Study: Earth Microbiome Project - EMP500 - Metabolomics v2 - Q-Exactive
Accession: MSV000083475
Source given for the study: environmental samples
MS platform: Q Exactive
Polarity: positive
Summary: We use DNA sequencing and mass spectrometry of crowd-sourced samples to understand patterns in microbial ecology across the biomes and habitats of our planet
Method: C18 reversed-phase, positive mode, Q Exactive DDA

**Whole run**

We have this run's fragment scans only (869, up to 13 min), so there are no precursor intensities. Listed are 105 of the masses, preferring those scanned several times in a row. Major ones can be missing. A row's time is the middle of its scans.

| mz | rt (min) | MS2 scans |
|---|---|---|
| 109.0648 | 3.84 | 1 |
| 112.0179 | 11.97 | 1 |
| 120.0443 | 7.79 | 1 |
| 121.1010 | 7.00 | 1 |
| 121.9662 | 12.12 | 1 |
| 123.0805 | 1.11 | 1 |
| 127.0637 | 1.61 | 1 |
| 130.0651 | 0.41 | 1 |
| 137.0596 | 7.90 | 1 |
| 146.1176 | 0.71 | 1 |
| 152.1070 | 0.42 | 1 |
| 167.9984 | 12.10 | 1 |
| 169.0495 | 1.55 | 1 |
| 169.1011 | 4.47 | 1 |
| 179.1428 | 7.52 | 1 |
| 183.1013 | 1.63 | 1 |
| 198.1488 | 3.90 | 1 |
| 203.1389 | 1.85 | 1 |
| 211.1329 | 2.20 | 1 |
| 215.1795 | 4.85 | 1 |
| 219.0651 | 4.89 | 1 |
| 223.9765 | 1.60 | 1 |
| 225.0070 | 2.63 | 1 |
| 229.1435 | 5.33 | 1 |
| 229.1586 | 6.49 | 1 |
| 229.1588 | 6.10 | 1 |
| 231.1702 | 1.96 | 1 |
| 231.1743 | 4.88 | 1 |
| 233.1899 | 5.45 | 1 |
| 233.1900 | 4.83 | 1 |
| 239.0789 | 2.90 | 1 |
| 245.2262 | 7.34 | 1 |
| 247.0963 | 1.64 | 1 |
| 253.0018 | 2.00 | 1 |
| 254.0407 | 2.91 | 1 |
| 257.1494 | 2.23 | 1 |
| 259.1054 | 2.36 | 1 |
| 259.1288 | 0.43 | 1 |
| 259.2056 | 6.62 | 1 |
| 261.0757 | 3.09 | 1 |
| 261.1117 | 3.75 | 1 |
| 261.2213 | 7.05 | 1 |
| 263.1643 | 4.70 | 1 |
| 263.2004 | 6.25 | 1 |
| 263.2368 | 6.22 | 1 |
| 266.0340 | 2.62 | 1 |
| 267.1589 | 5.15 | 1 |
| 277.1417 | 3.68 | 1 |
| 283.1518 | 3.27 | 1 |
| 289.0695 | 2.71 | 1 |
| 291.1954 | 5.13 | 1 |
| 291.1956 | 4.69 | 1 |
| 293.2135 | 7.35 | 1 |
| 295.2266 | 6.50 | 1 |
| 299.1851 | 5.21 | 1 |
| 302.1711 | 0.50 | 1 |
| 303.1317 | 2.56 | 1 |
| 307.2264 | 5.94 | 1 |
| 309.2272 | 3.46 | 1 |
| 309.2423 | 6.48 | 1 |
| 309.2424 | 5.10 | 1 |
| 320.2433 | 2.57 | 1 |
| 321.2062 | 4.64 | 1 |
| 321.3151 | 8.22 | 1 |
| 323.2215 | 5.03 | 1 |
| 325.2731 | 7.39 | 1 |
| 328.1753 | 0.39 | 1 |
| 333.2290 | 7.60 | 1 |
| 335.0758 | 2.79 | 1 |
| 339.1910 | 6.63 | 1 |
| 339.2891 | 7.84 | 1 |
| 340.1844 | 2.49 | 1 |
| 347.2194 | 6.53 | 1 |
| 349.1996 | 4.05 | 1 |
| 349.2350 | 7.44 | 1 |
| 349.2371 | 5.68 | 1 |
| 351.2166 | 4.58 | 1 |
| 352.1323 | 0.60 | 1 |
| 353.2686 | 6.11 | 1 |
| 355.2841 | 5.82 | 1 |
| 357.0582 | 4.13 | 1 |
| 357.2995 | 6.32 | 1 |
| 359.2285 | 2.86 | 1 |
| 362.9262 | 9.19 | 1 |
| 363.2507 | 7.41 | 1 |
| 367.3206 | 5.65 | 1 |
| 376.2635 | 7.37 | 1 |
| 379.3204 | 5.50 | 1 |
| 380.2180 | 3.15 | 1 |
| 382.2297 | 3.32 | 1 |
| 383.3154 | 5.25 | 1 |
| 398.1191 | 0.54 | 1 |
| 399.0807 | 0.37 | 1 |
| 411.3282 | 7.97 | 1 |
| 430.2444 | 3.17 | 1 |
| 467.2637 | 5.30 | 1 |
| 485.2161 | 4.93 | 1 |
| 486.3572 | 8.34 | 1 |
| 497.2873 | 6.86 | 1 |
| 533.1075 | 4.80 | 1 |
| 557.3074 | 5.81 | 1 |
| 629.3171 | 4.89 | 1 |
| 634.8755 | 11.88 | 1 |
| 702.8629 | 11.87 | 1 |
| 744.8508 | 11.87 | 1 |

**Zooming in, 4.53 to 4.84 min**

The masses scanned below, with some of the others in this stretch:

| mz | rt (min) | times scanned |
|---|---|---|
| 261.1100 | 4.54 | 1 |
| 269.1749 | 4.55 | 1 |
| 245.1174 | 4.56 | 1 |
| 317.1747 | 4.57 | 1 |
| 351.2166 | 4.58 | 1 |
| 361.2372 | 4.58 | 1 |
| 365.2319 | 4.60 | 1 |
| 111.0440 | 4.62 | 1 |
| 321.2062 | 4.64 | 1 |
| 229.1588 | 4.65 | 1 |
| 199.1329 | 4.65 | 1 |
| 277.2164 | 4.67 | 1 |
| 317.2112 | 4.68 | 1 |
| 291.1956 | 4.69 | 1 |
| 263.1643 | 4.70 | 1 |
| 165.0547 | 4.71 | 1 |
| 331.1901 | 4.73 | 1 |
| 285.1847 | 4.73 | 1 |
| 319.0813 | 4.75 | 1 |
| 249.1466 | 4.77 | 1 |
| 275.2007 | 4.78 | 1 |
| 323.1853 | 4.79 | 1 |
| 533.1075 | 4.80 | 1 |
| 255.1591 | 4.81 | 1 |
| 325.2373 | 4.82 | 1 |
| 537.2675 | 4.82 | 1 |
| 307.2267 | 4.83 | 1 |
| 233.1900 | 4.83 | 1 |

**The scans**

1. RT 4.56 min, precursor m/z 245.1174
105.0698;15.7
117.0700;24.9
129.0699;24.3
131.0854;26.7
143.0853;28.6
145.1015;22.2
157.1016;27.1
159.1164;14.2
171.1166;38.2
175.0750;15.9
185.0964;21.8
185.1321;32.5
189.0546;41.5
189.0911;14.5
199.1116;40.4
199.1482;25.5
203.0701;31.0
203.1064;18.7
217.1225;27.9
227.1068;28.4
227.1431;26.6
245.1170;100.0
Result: Ion formula C15H17O3+; adduct and structure open. Estimated probability 1.00.
Peaks:
  105.0698: C8H9+
  117.0700: C9H9+
  129.0699: C10H9+
  131.0854: C10H11+
  143.0853: C11H11+
  145.1015: C11H13+
  157.1016: C12H13+ loss of C3H4O3
  159.1164: C12H15+ loss of C3H2O3
  171.1166: C13H15+ loss of C2H2O3
  175.0750: C11H11O2+ loss of C4H6O
  185.0964: C13H13O+ loss of C2H4O2
  189.0546: C11H9O3+ loss of C4H8
  189.0911: C12H13O2+ loss of C3H4O
  199.1116: C14H15O+ loss of CH2O2
  203.0701: C12H11O3+ loss of C3H6
  203.1064: C13H15O2+ loss of C2H2O
  217.1225: C14H17O2+ loss of CO
  227.1068: C15H15O2+ loss of H2O
  245.1170: C15H17O3+ precursor

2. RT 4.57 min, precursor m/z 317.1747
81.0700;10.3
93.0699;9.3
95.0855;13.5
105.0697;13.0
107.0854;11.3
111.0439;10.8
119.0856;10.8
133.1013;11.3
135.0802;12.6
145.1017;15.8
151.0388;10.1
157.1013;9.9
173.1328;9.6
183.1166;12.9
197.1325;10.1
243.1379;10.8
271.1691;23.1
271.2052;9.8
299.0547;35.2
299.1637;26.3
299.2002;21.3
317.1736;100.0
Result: Ion formula C19H25O4+; adduct and structure open. Estimated probability 0.97.
Peaks:
  81.0700: C6H9+
  93.0699: C7H9+
  95.0855: C7H11+
  105.0697: C8H9+
  107.0854: C8H11+
  111.0439: C6H7O2+
  119.0856: C9H11+
  135.0802: C9H11O+
  145.1017: C11H13+
  151.0388: C8H7O3+
  157.1013: C12H13+
  173.1328: C13H17+
  183.1166: C14H15+
  197.1325: C15H17+
  243.1379: C16H19O2+ loss of C3H6O2
  271.1691: C18H23O2+ loss of CH2O2
  299.1637: C19H23O3+ loss of H2O
  317.1736: C19H25O4+ precursor

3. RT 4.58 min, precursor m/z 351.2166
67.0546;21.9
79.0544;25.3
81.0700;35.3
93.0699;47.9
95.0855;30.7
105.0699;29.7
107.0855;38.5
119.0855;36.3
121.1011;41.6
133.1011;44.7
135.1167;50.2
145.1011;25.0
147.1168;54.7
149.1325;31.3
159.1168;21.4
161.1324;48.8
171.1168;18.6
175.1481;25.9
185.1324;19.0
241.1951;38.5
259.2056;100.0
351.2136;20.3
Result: Ion formula C20H31O5+; adduct and structure open. Estimated probability 0.99.
Peaks:
  67.0546: C5H7+
  79.0544: C6H7+
  81.0700: C6H9+
  93.0699: C7H9+
  95.0855: C7H11+
  105.0699: C8H9+
  107.0855: C8H11+
  119.0855: C9H11+
  135.1167: C10H15+
  145.1011: C11H13+
  147.1168: C11H15+
  149.1325: C11H17+
  159.1168: C12H15+
  161.1324: C12H17+
  171.1168: C13H15+
  175.1481: C13H19+
  185.1324: C14H17+
  241.1951: C18H25+
  259.2056: C18H27O+ loss of C2H4O4
  351.2136: C20H31O5+ precursor

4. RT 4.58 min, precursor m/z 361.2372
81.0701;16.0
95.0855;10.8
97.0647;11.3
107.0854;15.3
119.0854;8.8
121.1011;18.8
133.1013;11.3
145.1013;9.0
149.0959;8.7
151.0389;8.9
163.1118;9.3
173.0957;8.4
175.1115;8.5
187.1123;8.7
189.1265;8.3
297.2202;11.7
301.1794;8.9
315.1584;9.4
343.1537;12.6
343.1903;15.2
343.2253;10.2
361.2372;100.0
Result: Ion formula C22H33O4+; adduct and structure open. Estimated probability 0.99.
Peaks:
  81.0701: C6H9+
  95.0855: C7H11+
  97.0647: C6H9O+
  107.0854: C8H11+
  119.0854: C9H11+
  145.1013: C11H13+
  149.0959: C10H13O+
  151.0389: C8H7O3+
  163.1118: C11H15O+
  173.0957: C12H13O+
  175.1115: C12H15O+
  187.1123: C13H15O+
  189.1265: C13H17O+
  297.2202: C21H29O+ loss of CH2O2 + H2O
  301.1794: C19H25O3+ loss of C3H8O
  361.2372: C22H33O4+ precursor

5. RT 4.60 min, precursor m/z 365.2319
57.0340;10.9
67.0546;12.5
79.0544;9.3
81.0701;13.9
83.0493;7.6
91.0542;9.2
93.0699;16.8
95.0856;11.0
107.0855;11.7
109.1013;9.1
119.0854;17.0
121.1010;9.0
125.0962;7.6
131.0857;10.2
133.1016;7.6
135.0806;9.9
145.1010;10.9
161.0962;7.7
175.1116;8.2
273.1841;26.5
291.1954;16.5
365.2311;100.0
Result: Ion formula C21H33O5+; adduct and structure open. Estimated probability 1.00.
Peaks:
  57.0340: C3H5O+
  67.0546: C5H7+
  79.0544: C6H7+
  81.0701: C6H9+
  83.0493: C5H7O+
  91.0542: C7H7+
  93.0699: C7H9+
  95.0856: C7H11+
  107.0855: C8H11+
  109.1013: C8H13+
  119.0854: C9H11+
  125.0962: C8H13O+
  131.0857: C10H11+
  135.0806: C9H11O+
  145.1010: C11H13+
  161.0962: C11H13O+
  175.1116: C12H15O+
  273.1841: C18H25O2+ loss of C3H8O3
  291.1954: C18H27O3+ loss of C3H6O2
  365.2311: C21H33O5+ precursor

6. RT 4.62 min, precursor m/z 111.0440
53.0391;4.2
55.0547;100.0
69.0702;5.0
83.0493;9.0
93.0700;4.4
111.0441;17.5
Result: Ion formula C6H7O2+; adduct and structure open. Estimated probability 1.00.
Peaks:
  53.0391: C4H5+ loss of C2H2O2
  55.0547: C4H7+ loss of C2O2
  83.0493: C5H7O+ loss of CO
  111.0441: C6H7O2+ precursor

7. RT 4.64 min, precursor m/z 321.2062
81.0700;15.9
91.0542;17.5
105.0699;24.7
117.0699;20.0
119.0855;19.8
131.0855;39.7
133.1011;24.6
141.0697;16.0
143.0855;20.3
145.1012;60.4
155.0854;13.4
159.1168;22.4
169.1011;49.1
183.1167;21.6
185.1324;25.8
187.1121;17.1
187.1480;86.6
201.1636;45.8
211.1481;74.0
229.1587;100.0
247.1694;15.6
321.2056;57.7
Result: Likely formula C19H28O4 ([M+H]+, ion C19H29O4+). Estimated probability 0.80.
Peaks:
  81.0700: C6H9+
  91.0542: C7H7+
  105.0699: C8H9+
  117.0699: C9H9+
  119.0855: C9H11+
  131.0855: C10H11+
  141.0697: C11H9+
  143.0855: C11H11+
  145.1012: C11H13+
  155.0854: C12H11+
  159.1168: C12H15+
  169.1011: C13H13+
  185.1324: C14H17+
  187.1121: C13H15O+
  187.1480: C14H19+
  201.1636: C15H21+
  211.1481: C16H19+
  229.1587: C16H21O+ loss of C3H8O3
  247.1694: C16H23O2+ loss of C3H6O2
  321.2056: C19H29O4+ precursor

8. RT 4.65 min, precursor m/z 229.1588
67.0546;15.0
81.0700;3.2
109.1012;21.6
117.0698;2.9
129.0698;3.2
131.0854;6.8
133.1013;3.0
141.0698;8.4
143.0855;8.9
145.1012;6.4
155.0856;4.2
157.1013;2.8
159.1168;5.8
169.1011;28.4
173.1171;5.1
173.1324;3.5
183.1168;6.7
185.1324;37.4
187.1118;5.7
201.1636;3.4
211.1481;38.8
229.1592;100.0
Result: Ion formula C16H21O+; adduct and structure open. Estimated probability 0.99.
Peaks:
  67.0546: C5H7+
  81.0700: C6H9+
  109.1012: C8H13+
  117.0698: C9H9+
  129.0698: C10H9+
  131.0854: C10H11+ loss of C6H10O
  141.0698: C11H9+ loss of C5H12O
  143.0855: C11H11+ loss of C5H10O
  145.1012: C11H13+ loss of C5H8O
  155.0856: C12H11+ loss of C4H10O
  157.1013: C12H13+ loss of C4H8O
  159.1168: C12H15+ loss of C4H6O
  169.1011: C13H13+ loss of C3H8O
  173.1324: C13H17+ loss of C3H4O
  183.1168: C14H15+ loss of C2H6O
  185.1324: C14H17+ loss of C2H4O
  187.1118: C13H15O+ loss of C3H6
  201.1636: C15H21+ loss of CO
  211.1481: C16H19+ loss of H2O
  229.1592: C16H21O+ precursor

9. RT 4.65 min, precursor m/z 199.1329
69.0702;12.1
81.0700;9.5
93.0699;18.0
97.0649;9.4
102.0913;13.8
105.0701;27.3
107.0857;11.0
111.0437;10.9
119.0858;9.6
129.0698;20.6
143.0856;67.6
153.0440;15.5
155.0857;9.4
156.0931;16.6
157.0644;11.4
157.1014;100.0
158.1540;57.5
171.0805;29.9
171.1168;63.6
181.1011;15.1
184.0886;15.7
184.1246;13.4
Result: Ion formula C11H19O3+; adduct and structure open. A better scan would help confirm this.

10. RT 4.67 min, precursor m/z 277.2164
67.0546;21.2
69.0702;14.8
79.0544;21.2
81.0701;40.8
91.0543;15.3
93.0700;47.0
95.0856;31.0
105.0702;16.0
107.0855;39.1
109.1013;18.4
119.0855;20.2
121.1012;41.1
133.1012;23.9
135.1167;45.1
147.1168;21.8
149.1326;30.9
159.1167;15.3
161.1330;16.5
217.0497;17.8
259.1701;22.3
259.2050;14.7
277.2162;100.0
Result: Ion formula C18H29O2+; adduct and structure open. Estimated probability 1.00.
Peaks:
  67.0546: C5H7+
  69.0702: C5H9+
  79.0544: C6H7+
  81.0701: C6H9+
  91.0543: C7H7+
  93.0700: C7H9+
  95.0856: C7H11+
  105.0702: C8H9+
  107.0855: C8H11+
  109.1013: C8H13+
  119.0855: C9H11+
  135.1167: C10H15+
  147.1168: C11H15+
  149.1326: C11H17+
  159.1167: C12H15+
  161.1330: C12H17+
  259.2050: C18H27O+ loss of H2O
  277.2162: C18H29O2+ precursor

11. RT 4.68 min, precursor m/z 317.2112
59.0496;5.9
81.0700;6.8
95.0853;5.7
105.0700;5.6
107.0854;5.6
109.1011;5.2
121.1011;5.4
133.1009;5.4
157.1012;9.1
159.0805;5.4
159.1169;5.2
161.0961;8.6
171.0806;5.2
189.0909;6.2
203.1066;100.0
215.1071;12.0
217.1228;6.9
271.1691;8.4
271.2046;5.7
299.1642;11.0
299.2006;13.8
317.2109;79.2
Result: Ion formula C20H29O3+; adduct and structure open. Estimated probability 1.00.
Peaks:
  59.0496: C3H7O+
  81.0700: C6H9+
  95.0853: C7H11+
  105.0700: C8H9+
  107.0854: C8H11+
  109.1011: C8H13+
  157.1012: C12H13+
  159.0805: C11H11O+
  159.1169: C12H15+
  161.0961: C11H13O+
  171.0806: C12H11O+
  189.0909: C12H13O2+
  203.1066: C13H15O2+
  215.1071: C14H15O2+
  217.1228: C14H17O2+
  271.1691: C18H23O2+ loss of C2H6O
  271.2046: C19H27O+ loss of CH2O2
  299.2006: C20H27O2+ loss of H2O
  317.2109: C20H29O3+ precursor

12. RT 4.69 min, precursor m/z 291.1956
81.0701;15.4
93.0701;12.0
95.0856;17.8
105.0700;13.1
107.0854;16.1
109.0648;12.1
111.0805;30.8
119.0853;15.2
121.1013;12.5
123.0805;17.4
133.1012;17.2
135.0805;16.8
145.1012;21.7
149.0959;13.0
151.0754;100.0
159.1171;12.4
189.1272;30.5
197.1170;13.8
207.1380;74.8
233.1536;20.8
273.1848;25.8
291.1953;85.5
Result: Ion formula C18H27O3+; adduct and structure open. Estimated probability 0.99.
Peaks:
  81.0701: C6H9+
  93.0701: C7H9+
  95.0856: C7H11+
  105.0700: C8H9+
  107.0854: C8H11+
  109.0648: C7H9O+
  111.0805: C7H11O+
  119.0853: C9H11+
  123.0805: C8H11O+
  135.0805: C9H11O+
  145.1012: C11H13+
  149.0959: C10H13O+
  151.0754: C9H11O2+
  159.1171: C12H15+
  189.1272: C13H17O+
  197.1170: C11H17O3+ loss of C7H10
  207.1380: C13H19O2+ loss of C5H8O
  233.1536: C15H21O2+ loss of C3H6O
  273.1848: C18H25O2+ loss of H2O
  291.1953: C18H27O3+ precursor

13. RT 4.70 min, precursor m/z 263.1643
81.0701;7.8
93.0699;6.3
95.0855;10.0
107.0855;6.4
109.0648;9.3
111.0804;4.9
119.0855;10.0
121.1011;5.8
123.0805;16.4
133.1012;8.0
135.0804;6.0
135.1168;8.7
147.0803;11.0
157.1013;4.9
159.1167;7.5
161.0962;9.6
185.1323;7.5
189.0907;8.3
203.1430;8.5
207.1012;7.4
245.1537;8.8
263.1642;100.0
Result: Ion formula C16H23O3+; adduct and structure open. Estimated probability 0.99.
Peaks:
  81.0701: C6H9+
  93.0699: C7H9+
  95.0855: C7H11+
  107.0855: C8H11+
  109.0648: C7H9O+
  111.0804: C7H11O+
  119.0855: C9H11+
  123.0805: C8H11O+
  135.0804: C9H11O+
  135.1168: C10H15+
  147.0803: C10H11O+
  157.1013: C12H13+
  159.1167: C12H15+
  161.0962: C11H13O+
  185.1323: C14H17+ loss of C2H6O3
  189.0907: C12H13O2+ loss of C4H10O
  203.1430: C14H19O+ loss of C2H4O2
  207.1012: C12H15O3+ loss of C4H8
  245.1537: C16H21O2+ loss of H2O
  263.1642: C16H23O3+ precursor

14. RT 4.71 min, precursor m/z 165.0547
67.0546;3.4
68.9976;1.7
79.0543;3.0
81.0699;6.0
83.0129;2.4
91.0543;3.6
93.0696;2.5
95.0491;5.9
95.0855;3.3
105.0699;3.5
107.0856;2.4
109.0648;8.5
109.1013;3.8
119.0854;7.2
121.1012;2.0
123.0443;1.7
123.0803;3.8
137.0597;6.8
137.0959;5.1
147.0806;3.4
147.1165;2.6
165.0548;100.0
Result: Best ion formula, uncertain: C9H9O3+. May be an in-source fragment. Estimated probability 0.63.
Peaks:
  67.0546: C5H7+ loss of C4H2O3
  68.9976: C3HO2+ loss of C6H8O
  79.0543: C6H7+ loss of C3H2O3
  81.0699: C6H9+ loss of C3O3
  83.0129: C4H3O2+ loss of C5H6O
  91.0543: C7H7+ loss of C2H2O3
  93.0696: C7H9+ loss of C2O3
  95.0491: C6H7O+ loss of C3H2O2
  109.0648: C7H9O+ loss of C2O2
  123.0443: C7H7O2+ loss of C2H2O
  137.0597: C8H9O2+ loss of CO
  165.0548: C9H9O3+ precursor

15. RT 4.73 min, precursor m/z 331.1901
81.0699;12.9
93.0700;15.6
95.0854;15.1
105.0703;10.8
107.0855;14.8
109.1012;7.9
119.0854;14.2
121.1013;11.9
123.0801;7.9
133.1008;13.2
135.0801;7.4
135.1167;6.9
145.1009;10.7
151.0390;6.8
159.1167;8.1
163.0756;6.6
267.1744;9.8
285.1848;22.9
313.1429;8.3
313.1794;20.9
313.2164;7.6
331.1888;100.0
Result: Ion formula C20H27O4+; adduct and structure open. Estimated probability 1.00.
Peaks:
  81.0699: C6H9+
  93.0700: C7H9+
  95.0854: C7H11+
  105.0703: C8H9+
  107.0855: C8H11+
  109.1012: C8H13+
  119.0854: C9H11+
  123.0801: C8H11O+
  135.0801: C9H11O+
  135.1167: C10H15+
  145.1009: C11H13+
  151.0390: C8H7O3+
  159.1167: C12H15+
  163.0756: C10H11O2+
  267.1744: C19H23O+ loss of CH2O2 + H2O
  285.1848: C19H25O2+ loss of CH2O2
  313.1794: C20H25O3+ loss of H2O
  331.1888: C20H27O4+ precursor

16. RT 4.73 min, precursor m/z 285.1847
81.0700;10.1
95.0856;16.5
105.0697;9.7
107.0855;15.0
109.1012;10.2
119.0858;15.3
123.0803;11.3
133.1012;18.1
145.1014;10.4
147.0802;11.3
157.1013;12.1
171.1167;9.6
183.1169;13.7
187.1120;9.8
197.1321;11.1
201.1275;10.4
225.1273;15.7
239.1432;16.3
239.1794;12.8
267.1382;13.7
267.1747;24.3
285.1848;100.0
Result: Ion formula C19H25O2+; adduct and structure open. Estimated probability 1.00.
Peaks:
  81.0700: C6H9+
  95.0856: C7H11+
  105.0697: C8H9+
  107.0855: C8H11+
  109.1012: C8H13+
  119.0858: C9H11+
  123.0803: C8H11O+
  145.1014: C11H13+
  147.0802: C10H11O+
  157.1013: C12H13+
  171.1167: C13H15+
  183.1169: C14H15+
  187.1120: C13H15O+ loss of C6H10O
  197.1321: C15H17+ loss of C4H8O2
  201.1275: C14H17O+ loss of C5H8O
  225.1273: C16H17O+ loss of C3H8O
  239.1432: C17H19O+ loss of C2H6O
  239.1794: C18H23+ loss of CH2O2
  267.1747: C19H23O+ loss of H2O
  285.1848: C19H25O2+ precursor

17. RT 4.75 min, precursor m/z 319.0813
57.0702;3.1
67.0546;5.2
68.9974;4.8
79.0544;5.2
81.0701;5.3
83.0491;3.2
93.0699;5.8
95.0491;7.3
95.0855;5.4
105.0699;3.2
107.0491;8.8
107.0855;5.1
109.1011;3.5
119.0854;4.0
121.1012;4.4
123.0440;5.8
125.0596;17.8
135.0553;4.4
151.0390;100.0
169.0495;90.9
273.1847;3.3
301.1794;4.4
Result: [M+H]+ of C16H14O7; probably Lecanoric Acid, Cc1cc(OC(=O)c2c(C)cc(O)cc2O)cc(O)c1C(=O)O or a near isomer. Estimated probability 0.76.
Peaks:
  67.0546: C5H7+
  68.9974: C3HO2+
  79.0544: C6H7+
  81.0701: C6H9+
  93.0699: C7H9+
  95.0491: C6H7O+
  107.0491: C7H7O+
  107.0855: C8H11+
  119.0854: C9H11+
  123.0440: C7H7O2+
  125.0596: C7H9O2+
  151.0390: C8H7O3+
  169.0495: C8H9O4+
Chance of each structure for C16H14O7 [M+H]+:
  Lecanoric Acid, Cc1cc(OC(=O)c2c(C)cc(O)cc2O)cc(O)c1C(=O)O, p=44%
  Cc1cc(O)cc(O)c1C(=O)Oc1cc(O)cc(C)c1C(=O)O, p=4%
  not listed, p=52%

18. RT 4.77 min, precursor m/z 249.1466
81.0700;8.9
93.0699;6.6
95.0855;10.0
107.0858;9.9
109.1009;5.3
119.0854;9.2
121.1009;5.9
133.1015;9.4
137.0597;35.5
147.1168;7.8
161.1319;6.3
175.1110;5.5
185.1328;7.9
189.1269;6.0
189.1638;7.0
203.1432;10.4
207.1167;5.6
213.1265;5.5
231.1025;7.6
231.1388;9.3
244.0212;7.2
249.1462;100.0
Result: Best ion formula, uncertain: C13H22NaO3+. This ion alone may not settle the call. Estimated probability 0.81.
Peaks:
  81.0700: C6H9+
  93.0699: C7H9+
  95.0855: C7H11+
  107.0858: C8H11+
  109.1009: C8H13+
  119.0854: C9H11+
  137.0597: C8H9O2+
  147.1168: C11H15+
  161.1319: C12H17+
  175.1110: C12H15O+
  189.1269: C13H17O+
  249.1462: C13H22NaO3+ precursor

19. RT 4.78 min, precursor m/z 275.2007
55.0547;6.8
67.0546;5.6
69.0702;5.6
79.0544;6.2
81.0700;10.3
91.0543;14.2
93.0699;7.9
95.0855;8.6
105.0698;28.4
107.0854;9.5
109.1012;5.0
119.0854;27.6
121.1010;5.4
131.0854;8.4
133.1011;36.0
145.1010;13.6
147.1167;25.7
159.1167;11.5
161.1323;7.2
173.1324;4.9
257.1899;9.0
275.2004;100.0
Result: Ion formula C18H27O2+; adduct and structure open. Estimated probability 1.00. Class: Fatty Acyls.
Peaks:
  55.0547: C4H7+
  67.0546: C5H7+
  69.0702: C5H9+
  79.0544: C6H7+
  81.0700: C6H9+
  91.0543: C7H7+
  93.0699: C7H9+
  95.0855: C7H11+
  105.0698: C8H9+
  107.0854: C8H11+
  109.1012: C8H13+
  119.0854: C9H11+
  131.0854: C10H11+
  145.1010: C11H13+
  147.1167: C11H15+
  159.1167: C12H15+
  161.1323: C12H17+
  173.1324: C13H17+
  257.1899: C18H25O+ loss of H2O
  275.2004: C18H27O2+ precursor

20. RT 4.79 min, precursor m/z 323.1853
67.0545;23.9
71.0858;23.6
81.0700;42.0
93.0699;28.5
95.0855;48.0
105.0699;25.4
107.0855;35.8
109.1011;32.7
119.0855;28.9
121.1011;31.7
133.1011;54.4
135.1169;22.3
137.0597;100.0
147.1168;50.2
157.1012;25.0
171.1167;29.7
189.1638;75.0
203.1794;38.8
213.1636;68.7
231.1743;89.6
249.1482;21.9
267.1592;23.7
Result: Likely formula C18H26O5 ([M+H]+, ion C18H27O5+). Estimated probability 0.77.
Peaks:
  67.0545: C5H7+
  71.0858: C5H11+
  81.0700: C6H9+
  93.0699: C7H9+
  95.0855: C7H11+
  105.0699: C8H9+
  107.0855: C8H11+
  109.1011: C8H13+
  119.0855: C9H11+
  135.1169: C10H15+
  137.0597: C8H9O2+
  147.1168: C11H15+
  157.1012: C12H13+
  171.1167: C13H15+
  189.1638: C14H21+
  203.1794: C15H23+
  213.1636: C16H21+
  231.1743: C16H23O+ loss of C2H4O4
  249.1482: C15H21O3+ loss of C3H6O2
  267.1592: C15H23O4+ loss of C3H4O

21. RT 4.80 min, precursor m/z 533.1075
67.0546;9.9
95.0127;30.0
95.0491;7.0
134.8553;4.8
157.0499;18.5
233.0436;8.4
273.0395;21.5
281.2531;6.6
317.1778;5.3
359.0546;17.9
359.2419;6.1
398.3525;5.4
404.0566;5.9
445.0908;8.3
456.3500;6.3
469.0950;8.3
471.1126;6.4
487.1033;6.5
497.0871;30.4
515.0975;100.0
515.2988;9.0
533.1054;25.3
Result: Best ion formula, uncertain: C28H21O11+. Estimated probability 0.80.
Peaks:
  67.0546: C5H7+
  95.0127: C5H3O2+
  95.0491: C6H7O+
  157.0499: C7H9O4+
  233.0436: C12H9O5+
  273.0395: C14H9O6+
  359.0546: C21H11O6+
  445.0908: C25H17O8+ loss of C3H4O3
  487.1033: C27H19O9+ loss of CH2O2
  497.0871: C28H17O9+ loss of 2 H2O
  515.0975: C28H19O10+ loss of H2O
  533.1054: C28H21O11+ precursor

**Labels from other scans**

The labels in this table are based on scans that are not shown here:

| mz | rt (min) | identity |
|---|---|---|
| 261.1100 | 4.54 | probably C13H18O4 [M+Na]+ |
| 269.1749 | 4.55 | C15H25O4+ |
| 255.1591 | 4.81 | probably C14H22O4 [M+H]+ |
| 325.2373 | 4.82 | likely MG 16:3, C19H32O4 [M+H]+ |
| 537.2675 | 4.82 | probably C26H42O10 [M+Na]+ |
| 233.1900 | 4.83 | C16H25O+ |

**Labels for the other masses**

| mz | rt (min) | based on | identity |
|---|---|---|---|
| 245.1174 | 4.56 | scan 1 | C15H17O3+ |
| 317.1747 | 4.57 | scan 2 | C19H25O4+ |
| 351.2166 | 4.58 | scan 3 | C20H31O5+ |
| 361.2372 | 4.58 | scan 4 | C22H33O4+ |
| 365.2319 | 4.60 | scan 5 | C21H33O5+ |
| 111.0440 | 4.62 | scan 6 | C6H7O2+ |
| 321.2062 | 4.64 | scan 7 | probably C19H28O4 [M+H]+ |
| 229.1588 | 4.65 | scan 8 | C16H21O+ |
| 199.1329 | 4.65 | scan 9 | probably C11H19O3+ |
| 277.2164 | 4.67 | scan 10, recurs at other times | C18H29O2+ (perhaps background, or a peak's tail) |
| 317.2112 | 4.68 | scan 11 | C20H29O3+ |
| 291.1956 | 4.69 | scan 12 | C18H27O3+ |
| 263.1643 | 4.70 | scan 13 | C16H23O3+ |
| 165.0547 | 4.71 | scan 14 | tentatively C9H9O3+ |
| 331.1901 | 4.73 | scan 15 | C20H27O4+ |
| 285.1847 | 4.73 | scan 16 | C19H25O2+ |
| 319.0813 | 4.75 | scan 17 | likely Lecanoric Acid or an isomer, C16H14O7 [M+H]+ |
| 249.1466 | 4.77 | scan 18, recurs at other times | tentatively C13H22NaO3+ (perhaps background, or a peak's tail) |
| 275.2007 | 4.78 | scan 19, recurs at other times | C18H27O2+ (perhaps background, or a peak's tail) |
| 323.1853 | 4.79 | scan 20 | probably C18H26O5 [M+H]+ |
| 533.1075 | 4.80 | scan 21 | tentatively C28H21O11+ |
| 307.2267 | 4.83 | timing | probably [M+H-H2O]+ of the molecule that gives 325.2373 (likely MG 16:3) |

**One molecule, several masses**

- At 4.82 min, 2 masses probably come from one molecule, likely MG 16:3 (C19H32O4): 325.2373 [M+H]+ and 307.2267 [M+H-H2O]+.